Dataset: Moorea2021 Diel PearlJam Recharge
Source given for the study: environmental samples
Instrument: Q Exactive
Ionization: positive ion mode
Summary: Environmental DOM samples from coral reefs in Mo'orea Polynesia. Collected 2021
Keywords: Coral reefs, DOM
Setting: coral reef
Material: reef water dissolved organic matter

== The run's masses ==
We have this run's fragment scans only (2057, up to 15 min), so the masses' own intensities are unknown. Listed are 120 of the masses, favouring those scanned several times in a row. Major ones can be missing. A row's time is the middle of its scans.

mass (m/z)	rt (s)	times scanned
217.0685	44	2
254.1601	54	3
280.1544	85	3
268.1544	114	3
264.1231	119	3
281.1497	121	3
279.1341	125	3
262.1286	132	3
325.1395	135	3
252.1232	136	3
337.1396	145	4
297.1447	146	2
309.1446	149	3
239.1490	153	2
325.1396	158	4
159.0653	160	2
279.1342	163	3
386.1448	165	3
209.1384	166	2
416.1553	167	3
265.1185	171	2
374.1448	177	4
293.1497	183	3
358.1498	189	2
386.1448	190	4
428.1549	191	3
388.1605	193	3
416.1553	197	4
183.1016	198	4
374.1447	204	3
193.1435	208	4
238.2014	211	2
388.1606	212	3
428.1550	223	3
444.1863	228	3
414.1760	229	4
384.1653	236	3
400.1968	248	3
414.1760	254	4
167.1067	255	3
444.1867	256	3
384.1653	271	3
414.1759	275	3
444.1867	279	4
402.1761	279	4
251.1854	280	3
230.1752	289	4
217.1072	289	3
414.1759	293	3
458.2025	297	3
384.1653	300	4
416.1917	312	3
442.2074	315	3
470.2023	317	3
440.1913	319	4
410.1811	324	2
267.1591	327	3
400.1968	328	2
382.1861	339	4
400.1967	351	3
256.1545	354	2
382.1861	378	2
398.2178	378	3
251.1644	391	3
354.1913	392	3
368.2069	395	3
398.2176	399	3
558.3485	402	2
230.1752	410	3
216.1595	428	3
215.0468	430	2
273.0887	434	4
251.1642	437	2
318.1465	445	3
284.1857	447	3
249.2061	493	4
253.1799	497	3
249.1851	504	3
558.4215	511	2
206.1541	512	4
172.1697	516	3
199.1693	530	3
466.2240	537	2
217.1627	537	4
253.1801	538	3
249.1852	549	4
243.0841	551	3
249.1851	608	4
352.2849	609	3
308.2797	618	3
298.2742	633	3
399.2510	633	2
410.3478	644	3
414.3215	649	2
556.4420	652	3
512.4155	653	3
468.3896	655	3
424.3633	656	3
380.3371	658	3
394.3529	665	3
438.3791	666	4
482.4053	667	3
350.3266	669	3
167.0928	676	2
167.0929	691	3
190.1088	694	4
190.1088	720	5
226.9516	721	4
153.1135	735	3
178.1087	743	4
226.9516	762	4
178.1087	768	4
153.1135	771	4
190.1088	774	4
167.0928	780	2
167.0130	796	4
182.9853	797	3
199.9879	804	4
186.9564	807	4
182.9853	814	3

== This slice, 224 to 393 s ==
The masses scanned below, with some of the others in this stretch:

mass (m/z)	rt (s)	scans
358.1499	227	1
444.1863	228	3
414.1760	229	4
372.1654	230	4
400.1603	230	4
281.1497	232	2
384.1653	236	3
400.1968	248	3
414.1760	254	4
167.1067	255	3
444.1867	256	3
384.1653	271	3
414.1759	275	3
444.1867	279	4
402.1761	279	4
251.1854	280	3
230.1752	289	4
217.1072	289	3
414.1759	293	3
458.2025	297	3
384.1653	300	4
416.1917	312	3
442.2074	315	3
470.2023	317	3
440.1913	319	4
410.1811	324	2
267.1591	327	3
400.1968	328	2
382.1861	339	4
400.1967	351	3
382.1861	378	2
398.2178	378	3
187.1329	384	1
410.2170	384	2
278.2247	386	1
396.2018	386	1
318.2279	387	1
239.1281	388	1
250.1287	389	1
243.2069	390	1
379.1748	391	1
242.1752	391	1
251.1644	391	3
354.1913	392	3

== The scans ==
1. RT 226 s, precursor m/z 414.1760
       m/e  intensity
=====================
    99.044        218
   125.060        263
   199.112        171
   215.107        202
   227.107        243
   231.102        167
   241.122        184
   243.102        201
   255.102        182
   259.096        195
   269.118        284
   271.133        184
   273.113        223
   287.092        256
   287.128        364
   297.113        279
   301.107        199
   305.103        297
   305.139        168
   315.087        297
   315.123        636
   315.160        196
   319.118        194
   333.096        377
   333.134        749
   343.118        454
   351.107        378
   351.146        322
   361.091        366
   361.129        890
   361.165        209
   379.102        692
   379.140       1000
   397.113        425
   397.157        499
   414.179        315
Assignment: Ion C19H28NO9+, likely [M+NH4]+ of C19H24O9; structure open. Confidence 0.99.
Annotated peaks: 99.044 = C5H7O2+; 125.060 = C7H9O2+; 199.112 = C14H15O+; 215.107 = C14H15O2+; 227.107 = C15H15O2+; 231.102 = C14H15O3+; 241.122 = C16H17O2+; 255.102 = C16H15O3+; 269.118 = C17H17O3+; 271.133 = C17H19O3+; 273.113 = C16H17O4+; 287.092 = C16H15O5+; 287.128 = C17H19O4+; 297.113 = C18H17O4+; 301.107 = C17H17O5+; 305.103 = C16H17O6+; 305.139 = C17H21O5+; 315.087 = C17H15O6+; 315.123 = C18H19O5+; 319.118 = C17H19O6+; 333.096 = C17H17O7+; 333.134 = C18H21O6+; 343.118 = C19H19O6+; 351.107 = C17H19O8+; 361.129 = C19H21O7+ loss of 2 H2O + NH3; 379.140 = C19H23O8+ loss of H2O + NH3; 414.179 = C19H28NO9+ precursor

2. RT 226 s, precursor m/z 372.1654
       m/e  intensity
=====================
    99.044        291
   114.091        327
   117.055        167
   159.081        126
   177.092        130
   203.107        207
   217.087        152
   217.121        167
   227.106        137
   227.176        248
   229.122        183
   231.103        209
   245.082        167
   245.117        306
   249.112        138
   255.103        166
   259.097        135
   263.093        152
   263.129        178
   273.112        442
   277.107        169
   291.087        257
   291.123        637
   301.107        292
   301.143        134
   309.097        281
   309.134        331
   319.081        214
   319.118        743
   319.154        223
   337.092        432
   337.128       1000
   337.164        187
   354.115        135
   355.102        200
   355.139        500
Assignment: Ion formula C17H26NO8+; adduct and structure open. Confidence 1.00.
Annotated peaks: 99.044 = C5H7O2+; 117.055 = C5H9O3+; 159.081 = C11H11O+; 177.092 = C11H13O2+; 203.107 = C13H15O2+; 227.106 = C15H15O2+; 229.122 = C15H17O2+; 231.103 = C14H15O3+; 245.082 = C14H13O4+; 245.117 = C15H17O3+; 249.112 = C14H17O4+; 259.097 = C15H15O4+; 273.112 = C16H17O4+; 277.107 = C15H17O5+; 291.087 = C15H15O6+; 291.123 = C16H19O5+; 301.107 = C17H17O5+; 309.097 = C15H17O7+; 309.134 = C16H21O6+ loss of CH5NO2; 319.118 = C17H19O6+ loss of 2 H2O + NH3; 337.128 = C17H21O7+ loss of H2O + NH3; 355.139 = C17H23O8+ loss of NH3

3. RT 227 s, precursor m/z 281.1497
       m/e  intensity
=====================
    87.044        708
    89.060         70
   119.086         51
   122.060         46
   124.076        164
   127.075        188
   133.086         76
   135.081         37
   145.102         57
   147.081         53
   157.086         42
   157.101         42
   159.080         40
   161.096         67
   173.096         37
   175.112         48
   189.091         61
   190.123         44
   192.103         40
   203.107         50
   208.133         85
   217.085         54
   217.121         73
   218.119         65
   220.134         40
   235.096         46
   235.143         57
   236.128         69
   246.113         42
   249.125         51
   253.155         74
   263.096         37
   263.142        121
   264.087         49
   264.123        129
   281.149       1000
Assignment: Tentative composition C14H21N2O4+. Confidence 0.75.
Annotated peaks: 87.044 = C4H7O2+; 119.086 = C9H11+; 122.060 = C7H8NO+; 124.076 = C7H10NO+; 127.075 = C7H11O2+; 135.081 = C9H11O+; 145.102 = C11H13+; 147.081 = C10H11O+; 157.086 = C8H13O3+; 157.101 = C12H13+; 159.080 = C11H11O+; 161.096 = C11H13O+; 173.096 = C12H13O+; 175.112 = C12H15O+; 189.091 = C12H13O2+ loss of C2H8N2O2; 190.123 = C12H16NO+ loss of C2H5NO3; 192.103 = C11H14NO2+ loss of C3H7NO2; 203.107 = C13H15O2+ loss of CH6N2O2; 208.133 = C12H18NO2+ loss of C2H3NO2; 217.085 = C13H13O3+; 218.119 = C13H16NO2+ loss of CH5NO2; 220.134 = C13H18NO2+ loss of CH3NO2; 235.096 = C13H15O4+ loss of CH6N2; 236.128 = C13H18NO3+ loss of CH3NO; 246.113 = C14H16NO3+ loss of H2O + NH3; 253.155 = C13H21N2O3+ loss of CO; 264.123 = C14H18NO4+ loss of NH3; 281.149 = C14H21N2O4+ precursor

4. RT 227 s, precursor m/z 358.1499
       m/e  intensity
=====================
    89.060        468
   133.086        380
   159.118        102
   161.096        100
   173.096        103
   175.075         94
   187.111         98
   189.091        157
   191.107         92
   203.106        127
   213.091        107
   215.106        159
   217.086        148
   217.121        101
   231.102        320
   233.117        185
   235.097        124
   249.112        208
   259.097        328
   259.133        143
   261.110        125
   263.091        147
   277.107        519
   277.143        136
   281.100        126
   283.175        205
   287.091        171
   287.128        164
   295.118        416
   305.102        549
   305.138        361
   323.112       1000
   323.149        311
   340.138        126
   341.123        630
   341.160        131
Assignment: Ion formula C16H24NO8+; adduct and structure open. Confidence 1.00.
Annotated peaks: 89.060 = C4H9O2+; 133.086 = C6H13O3+; 159.118 = C12H15+; 161.096 = C11H13O+; 173.096 = C12H13O+; 175.075 = C11H11O2+; 187.111 = C13H15O+; 189.091 = C12H13O2+; 191.107 = C12H15O2+; 203.106 = C13H15O2+; 213.091 = C14H13O2+; 215.106 = C14H15O2+; 217.086 = C13H13O3+; 231.102 = C14H15O3+; 233.117 = C14H17O3+; 235.097 = C13H15O4+; 249.112 = C14H17O4+; 259.097 = C15H15O4+; 277.107 = C15H17O5+; 287.091 = C16H15O5+; 295.118 = C15H19O6+ loss of CH5NO2; 305.102 = C16H17O6+ loss of 2 H2O + NH3; 323.112 = C16H19O7+ loss of H2O + NH3; 341.123 = C16H21O8+ loss of NH3

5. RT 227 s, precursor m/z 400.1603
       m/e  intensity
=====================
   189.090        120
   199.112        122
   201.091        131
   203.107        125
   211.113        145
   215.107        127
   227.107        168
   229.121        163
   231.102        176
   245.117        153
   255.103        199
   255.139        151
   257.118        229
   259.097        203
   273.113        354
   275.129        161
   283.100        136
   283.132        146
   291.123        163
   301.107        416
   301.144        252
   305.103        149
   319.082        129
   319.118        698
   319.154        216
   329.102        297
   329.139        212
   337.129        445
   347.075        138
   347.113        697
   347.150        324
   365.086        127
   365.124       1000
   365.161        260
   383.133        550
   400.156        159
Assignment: Ion C18H26NO9+, likely [M+NH4]+ of C18H22O9; structure open. Confidence 0.98.
Annotated peaks: 199.112 = C14H15O+; 201.091 = C13H13O2+; 203.107 = C13H15O2+; 211.113 = C15H15O+; 215.107 = C14H15O2+; 227.107 = C15H15O2+; 231.102 = C14H15O3+; 245.117 = C15H17O3+; 255.103 = C16H15O3+; 255.139 = C17H19O2+; 257.118 = C16H17O3+; 259.097 = C15H15O4+; 273.113 = C16H17O4+; 275.129 = C16H19O4+; 291.123 = C16H19O5+; 301.107 = C17H17O5+; 305.103 = C16H17O6+; 319.082 = C16H15O7+; 319.118 = C17H19O6+; 329.102 = C18H17O6+; 337.129 = C17H21O7+ loss of CH5NO2; 347.113 = C18H19O7+ loss of 2 H2O + NH3; 365.124 = C18H21O8+ loss of H2O + NH3; 383.133 = C18H23O9+ loss of NH3; 400.156 = C18H26NO9+ precursor

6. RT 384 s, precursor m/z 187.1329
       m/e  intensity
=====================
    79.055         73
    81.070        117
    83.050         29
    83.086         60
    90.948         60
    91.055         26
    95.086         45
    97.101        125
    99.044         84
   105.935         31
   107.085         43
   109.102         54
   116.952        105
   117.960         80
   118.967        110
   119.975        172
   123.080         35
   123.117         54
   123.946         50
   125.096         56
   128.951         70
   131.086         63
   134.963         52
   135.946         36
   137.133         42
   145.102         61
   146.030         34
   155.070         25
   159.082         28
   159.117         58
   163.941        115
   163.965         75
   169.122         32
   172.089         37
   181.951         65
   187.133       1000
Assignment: Ion formula C10H19O3+; adduct and structure open. A better scan would help confirm this.

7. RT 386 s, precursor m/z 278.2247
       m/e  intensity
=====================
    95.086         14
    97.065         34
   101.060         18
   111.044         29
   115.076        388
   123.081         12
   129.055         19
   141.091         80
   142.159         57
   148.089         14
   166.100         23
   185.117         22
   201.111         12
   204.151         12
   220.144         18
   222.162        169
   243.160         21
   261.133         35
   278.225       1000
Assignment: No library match. No formula scored well. Precursor loses C4H8 to 222.162. Fragments with one fitting formula: 142.159 C9H20N+, 97.065 C6H9O+.

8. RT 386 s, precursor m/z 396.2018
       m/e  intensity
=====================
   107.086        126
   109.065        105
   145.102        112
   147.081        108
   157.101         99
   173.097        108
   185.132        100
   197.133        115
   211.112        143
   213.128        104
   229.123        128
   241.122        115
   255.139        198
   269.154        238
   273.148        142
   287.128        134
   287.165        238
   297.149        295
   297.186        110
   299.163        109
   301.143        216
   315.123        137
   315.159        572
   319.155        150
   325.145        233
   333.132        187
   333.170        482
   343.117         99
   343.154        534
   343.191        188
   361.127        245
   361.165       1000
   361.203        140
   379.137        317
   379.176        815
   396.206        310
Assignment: Ion C20H30NO7+, likely [M+NH4]+ of C20H26O7; structure open. Confidence 0.96.
Annotated peaks: 107.086 = C8H11+; 109.065 = C7H9O+; 145.102 = C11H13+; 147.081 = C10H11O+; 157.101 = C12H13+; 173.097 = C12H13O+; 185.132 = C14H17+; 197.133 = C15H17+; 211.112 = C15H15O+; 213.128 = C15H17O+; 229.123 = C15H17O2+; 255.139 = C17H19O2+; 269.154 = C18H21O2+; 273.148 = C17H21O3+; 287.128 = C17H19O4+; 287.165 = C18H23O3+; 297.149 = C19H21O3+; 301.143 = C18H21O4+; 315.123 = C18H19O5+; 315.159 = C19H23O4+; 319.155 = C18H23O5+ loss of C2H7NO2; 325.145 = C20H21O4+; 333.170 = C19H25O5+ loss of CH5NO2; 343.154 = C20H23O5+ loss of 2 H2O + NH3; 361.165 = C20H25O6+ loss of H2O + NH3; 379.176 = C20H27O7+ loss of NH3; 396.206 = C20H30NO7+ precursor

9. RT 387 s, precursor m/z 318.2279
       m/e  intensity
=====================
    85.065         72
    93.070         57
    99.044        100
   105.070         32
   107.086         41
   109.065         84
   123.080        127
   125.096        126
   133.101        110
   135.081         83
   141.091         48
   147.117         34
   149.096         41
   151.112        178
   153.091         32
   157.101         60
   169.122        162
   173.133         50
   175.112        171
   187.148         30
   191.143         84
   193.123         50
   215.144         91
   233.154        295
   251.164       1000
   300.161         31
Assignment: Ion C16H32NO5+, likely [M+NH4]+ of C16H28O5; structure open. Confidence 0.91.
Annotated peaks: 85.065 = C5H9O+; 93.070 = C7H9+; 99.044 = C5H7O2+; 107.086 = C8H11+; 109.065 = C7H9O+; 123.080 = C8H11O+; 125.096 = C8H13O+; 133.101 = C10H13+; 135.081 = C9H11O+; 141.091 = C8H13O2+; 149.096 = C10H13O+; 151.112 = C10H15O+; 157.101 = C12H13+; 169.122 = C10H17O2+; 173.133 = C13H17+; 191.143 = C13H19O+; 215.144 = C15H19O+; 233.154 = C15H21O2+; 251.164 = C15H23O3+

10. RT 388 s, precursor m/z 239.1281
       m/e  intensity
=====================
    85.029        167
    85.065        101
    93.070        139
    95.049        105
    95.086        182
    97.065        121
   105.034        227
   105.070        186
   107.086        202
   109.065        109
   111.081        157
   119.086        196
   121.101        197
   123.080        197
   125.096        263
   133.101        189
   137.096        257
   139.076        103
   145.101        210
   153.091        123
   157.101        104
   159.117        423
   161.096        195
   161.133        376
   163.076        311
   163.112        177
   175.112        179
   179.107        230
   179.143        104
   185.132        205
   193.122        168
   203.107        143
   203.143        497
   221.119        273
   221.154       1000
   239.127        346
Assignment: Ion C13H19O4+, likely [M+H]+ of C13H18O4; structure open. Confidence 0.85.
Annotated peaks: 85.029 = C4H5O2+; 85.065 = C5H9O+; 93.070 = C7H9+; 95.049 = C6H7O+; 95.086 = C7H11+; 97.065 = C6H9O+; 105.034 = C7H5O+; 105.070 = C8H9+; 107.086 = C8H11+; 109.065 = C7H9O+; 111.081 = C7H11O+; 119.086 = C9H11+; 121.101 = C9H13+; 123.080 = C8H11O+; 125.096 = C8H13O+; 133.101 = C10H13+; 137.096 = C9H13O+; 139.076 = C8H11O2+; 145.101 = C11H13+ loss of C2H6O4; 153.091 = C9H13O2+ loss of C4H6O2; 157.101 = C12H13+; 159.117 = C12H15+ loss of CH4O4; 161.096 = C11H13O+ loss of C2H6O3; 161.133 = C12H17+ loss of CH2O4; 163.076 = C10H11O2+ loss of C3H8O2; 163.112 = C11H15O+ loss of C2H4O3; 175.112 = C12H15O+ loss of CH2O2 + H2O; 179.107 = C11H15O2+ loss of C2H4O2; 193.122 = C12H17O2+ loss of CH2O2; 203.107 = C13H15O2+ loss of 2 H2O; 239.127 = C13H19O4+ precursor

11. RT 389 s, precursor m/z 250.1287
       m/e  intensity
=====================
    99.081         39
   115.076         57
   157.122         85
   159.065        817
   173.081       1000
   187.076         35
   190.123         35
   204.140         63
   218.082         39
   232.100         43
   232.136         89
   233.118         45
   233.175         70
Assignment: Ion C10H20NO6+, likely [M+NH4]+ of C10H16O6; structure open. Confidence 0.98.
Ranked candidates for C10H16O6 [M+NH4]+: 8% 1,3-diacetyloxypropan-2-yl propanoate, CCC(=O)OC(COC(C)=O)COC(C)=O; 7% Glycerol 1-propanoate diacetate, CCC(=O)OCC(COC(C)=O)OC(C)=O; 85% something else
Annotated peaks: 115.076 = C6H11O2+; 157.122 = C9H17O2+ loss of CH3NO4; 159.065 = C7H11O4+ loss of C3H9NO2; 173.081 = C8H13O4+ loss of C2H7NO2

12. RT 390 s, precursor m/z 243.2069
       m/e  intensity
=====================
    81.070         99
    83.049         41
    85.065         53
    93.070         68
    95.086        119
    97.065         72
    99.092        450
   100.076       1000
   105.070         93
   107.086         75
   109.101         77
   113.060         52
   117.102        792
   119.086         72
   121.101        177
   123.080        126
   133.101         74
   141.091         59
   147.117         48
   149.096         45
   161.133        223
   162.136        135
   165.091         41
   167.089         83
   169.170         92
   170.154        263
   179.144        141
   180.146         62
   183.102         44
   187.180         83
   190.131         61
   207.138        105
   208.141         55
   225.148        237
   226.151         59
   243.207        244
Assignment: Ion C13H27N2O2+, likely [M+H]+ of C13H26N2O2; structure open. Confidence 0.95.
Annotated peaks: 81.070 = C6H9+; 83.049 = C5H7O+; 85.065 = C5H9O+; 93.070 = C7H9+; 95.086 = C7H11+; 97.065 = C6H9O+; 99.092 = C5H11N2+; 100.076 = C5H10NO+; 105.070 = C8H9+; 107.086 = C8H11+; 109.101 = C8H13+; 113.060 = C6H9O2+; 117.102 = C5H13N2O+; 119.086 = C9H11+; 121.101 = C9H13+; 123.080 = C8H11O+; 133.101 = C10H13+; 141.091 = C8H13O2+; 147.117 = C11H15+; 161.133 = C12H17+; 169.170 = C10H21N2+ loss of C3H6O2; 170.154 = C10H20NO+ loss of C3H7NO; 179.144 = C12H19O+; 187.180 = C10H23N2O+ loss of C3H4O; 243.207 = C13H27N2O2+ precursor

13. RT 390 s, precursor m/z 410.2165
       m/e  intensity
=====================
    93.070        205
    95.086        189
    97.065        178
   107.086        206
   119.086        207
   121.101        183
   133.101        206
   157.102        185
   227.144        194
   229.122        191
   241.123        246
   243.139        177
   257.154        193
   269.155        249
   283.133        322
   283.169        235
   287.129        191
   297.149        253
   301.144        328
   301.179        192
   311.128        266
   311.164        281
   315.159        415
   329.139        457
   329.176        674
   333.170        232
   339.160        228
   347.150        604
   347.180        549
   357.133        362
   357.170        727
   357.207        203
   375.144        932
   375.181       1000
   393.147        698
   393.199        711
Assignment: Ion C21H32NO7+, likely [M+NH4]+ of C21H28O7; structure open. Confidence 0.95.
Annotated peaks: 93.070 = C7H9+; 95.086 = C7H11+; 97.065 = C6H9O+; 107.086 = C8H11+; 119.086 = C9H11+; 121.101 = C9H13+; 133.101 = C10H13+; 157.102 = C12H13+; 229.122 = C15H17O2+; 243.139 = C16H19O2+; 257.154 = C17H21O2+; 283.133 = C18H19O3+; 283.169 = C19H23O2+; 297.149 = C19H21O3+; 301.144 = C18H21O4+; 301.179 = C19H25O3+; 311.128 = C19H19O4+; 311.164 = C20H23O3+; 315.159 = C19H23O4+; 329.139 = C19H21O5+; 329.176 = C20H25O4+; 333.170 = C19H25O5+ loss of C2H7NO2; 339.160 = C21H23O4+; 347.150 = C19H23O6+; 357.170 = C21H25O5+ loss of 2 H2O + NH3; 375.181 = C21H27O6+ loss of H2O + NH3

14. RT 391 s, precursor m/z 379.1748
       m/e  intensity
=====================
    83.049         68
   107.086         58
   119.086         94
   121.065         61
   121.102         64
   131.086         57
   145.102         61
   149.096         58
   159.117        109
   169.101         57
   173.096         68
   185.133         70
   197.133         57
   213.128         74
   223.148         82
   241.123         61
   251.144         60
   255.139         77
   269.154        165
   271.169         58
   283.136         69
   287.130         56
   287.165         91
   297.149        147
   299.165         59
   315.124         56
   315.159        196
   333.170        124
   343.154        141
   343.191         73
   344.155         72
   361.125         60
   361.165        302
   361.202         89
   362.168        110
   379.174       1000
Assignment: Ion formula C20H27O7+; adduct and structure open. Confidence 0.90.
Annotated peaks: 83.049 = C5H7O+; 107.086 = C8H11+; 119.086 = C9H11+; 121.065 = C8H9O+; 121.102 = C9H13+; 131.086 = C10H11+; 145.102 = C11H13+; 149.096 = C10H13O+; 159.117 = C12H15+; 169.101 = C13H13+; 173.096 = C12H13O+; 185.133 = C14H17+; 197.133 = C15H17+; 213.128 = C15H17O+; 223.148 = C17H19+; 241.123 = C16H17O2+; 251.144 = C18H19O+; 255.139 = C17H19O2+; 269.154 = C18H21O2+; 271.169 = C18H23O2+; 287.165 = C18H23O3+ loss of C2H4O4; 297.149 = C19H21O3+; 315.159 = C19H23O4+ loss of CH2O2 + H2O; 333.170 = C19H25O5+ loss of CH2O2; 343.154 = C20H23O5+ loss of 2 H2O; 361.165 = C20H25O6+ loss of H2O; 379.174 = C20H27O7+ precursor

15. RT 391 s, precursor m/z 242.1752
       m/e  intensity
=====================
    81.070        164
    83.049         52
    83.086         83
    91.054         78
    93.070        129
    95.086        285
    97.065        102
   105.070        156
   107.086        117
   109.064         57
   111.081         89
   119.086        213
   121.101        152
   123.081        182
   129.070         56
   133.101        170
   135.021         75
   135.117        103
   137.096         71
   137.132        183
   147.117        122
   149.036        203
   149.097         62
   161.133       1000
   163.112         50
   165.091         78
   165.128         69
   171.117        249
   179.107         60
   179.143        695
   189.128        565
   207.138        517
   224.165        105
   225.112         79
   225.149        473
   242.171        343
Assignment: Ion formula C13H24NO3+; adduct and structure open. Confidence 0.99.
Annotated peaks: 81.070 = C6H9+; 83.049 = C5H7O+; 83.086 = C6H11+; 91.054 = C7H7+; 93.070 = C7H9+; 95.086 = C7H11+; 97.065 = C6H9O+; 105.070 = C8H9+; 107.086 = C8H11+; 109.064 = C7H9O+; 111.081 = C7H11O+; 119.086 = C9H11+; 121.101 = C9H13+; 123.081 = C8H11O+; 129.070 = C10H9+; 133.101 = C10H13+; 135.117 = C10H15+; 137.096 = C9H13O+; 137.132 = C10H17+; 147.117 = C11H15+; 149.097 = C10H13O+; 161.133 = C12H17+; 163.112 = C11H15O+; 165.091 = C10H13O2+; 165.128 = C11H17O+ loss of C2H7NO2; 171.117 = C13H15+; 179.107 = C11H15O2+; 179.143 = C12H19O+ loss of CH5NO2; 189.128 = C13H17O+ loss of 2 H2O + NH3; 207.138 = C13H19O2+ loss of H2O + NH3; 224.165 = C13H22NO2+ loss of H2O; 225.149 = C13H21O3+ loss of NH3

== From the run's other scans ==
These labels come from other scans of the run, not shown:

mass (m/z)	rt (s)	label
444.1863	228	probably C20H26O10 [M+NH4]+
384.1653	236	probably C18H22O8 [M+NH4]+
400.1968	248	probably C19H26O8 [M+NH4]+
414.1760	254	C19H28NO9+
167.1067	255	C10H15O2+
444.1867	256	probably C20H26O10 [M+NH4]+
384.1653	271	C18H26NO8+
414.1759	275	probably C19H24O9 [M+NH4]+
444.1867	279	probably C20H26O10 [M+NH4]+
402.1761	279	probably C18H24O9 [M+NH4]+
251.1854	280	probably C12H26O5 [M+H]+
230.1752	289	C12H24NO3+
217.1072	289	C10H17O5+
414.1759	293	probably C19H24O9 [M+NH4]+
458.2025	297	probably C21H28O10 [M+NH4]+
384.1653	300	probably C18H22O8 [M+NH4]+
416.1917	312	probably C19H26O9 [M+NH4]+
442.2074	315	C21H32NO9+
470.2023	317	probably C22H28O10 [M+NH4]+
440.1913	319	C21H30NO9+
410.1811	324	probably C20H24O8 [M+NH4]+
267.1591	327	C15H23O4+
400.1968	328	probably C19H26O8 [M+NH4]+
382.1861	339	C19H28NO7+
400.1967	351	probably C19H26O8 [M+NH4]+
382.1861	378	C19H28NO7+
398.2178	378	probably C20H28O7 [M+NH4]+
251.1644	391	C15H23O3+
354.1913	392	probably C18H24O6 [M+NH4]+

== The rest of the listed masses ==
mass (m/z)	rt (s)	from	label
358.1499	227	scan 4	C16H24NO8+
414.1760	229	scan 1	probably C19H24O9 [M+NH4]+
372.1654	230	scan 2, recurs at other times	C17H26NO8+ (perhaps background, or a peak's tail)
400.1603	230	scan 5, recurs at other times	probably C18H22O9 [M+NH4]+ (perhaps background, or a peak's tail)
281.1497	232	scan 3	tentatively C14H21N2O4+
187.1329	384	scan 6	probably C10H19O3+
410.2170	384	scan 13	probably C21H28O7 [M+NH4]+
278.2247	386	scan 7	not assigned
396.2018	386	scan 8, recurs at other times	probably C20H26O7 [M+NH4]+ (perhaps background, or a peak's tail)
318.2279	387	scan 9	probably C16H28O5 [M+NH4]+
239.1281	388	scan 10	probably C13H18O4 [M+H]+
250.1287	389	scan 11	probably C10H16O6 [M+NH4]+
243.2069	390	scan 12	probably C13H26N2O2 [M+H]+
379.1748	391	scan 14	C20H27O7+
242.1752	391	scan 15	C13H24NO3+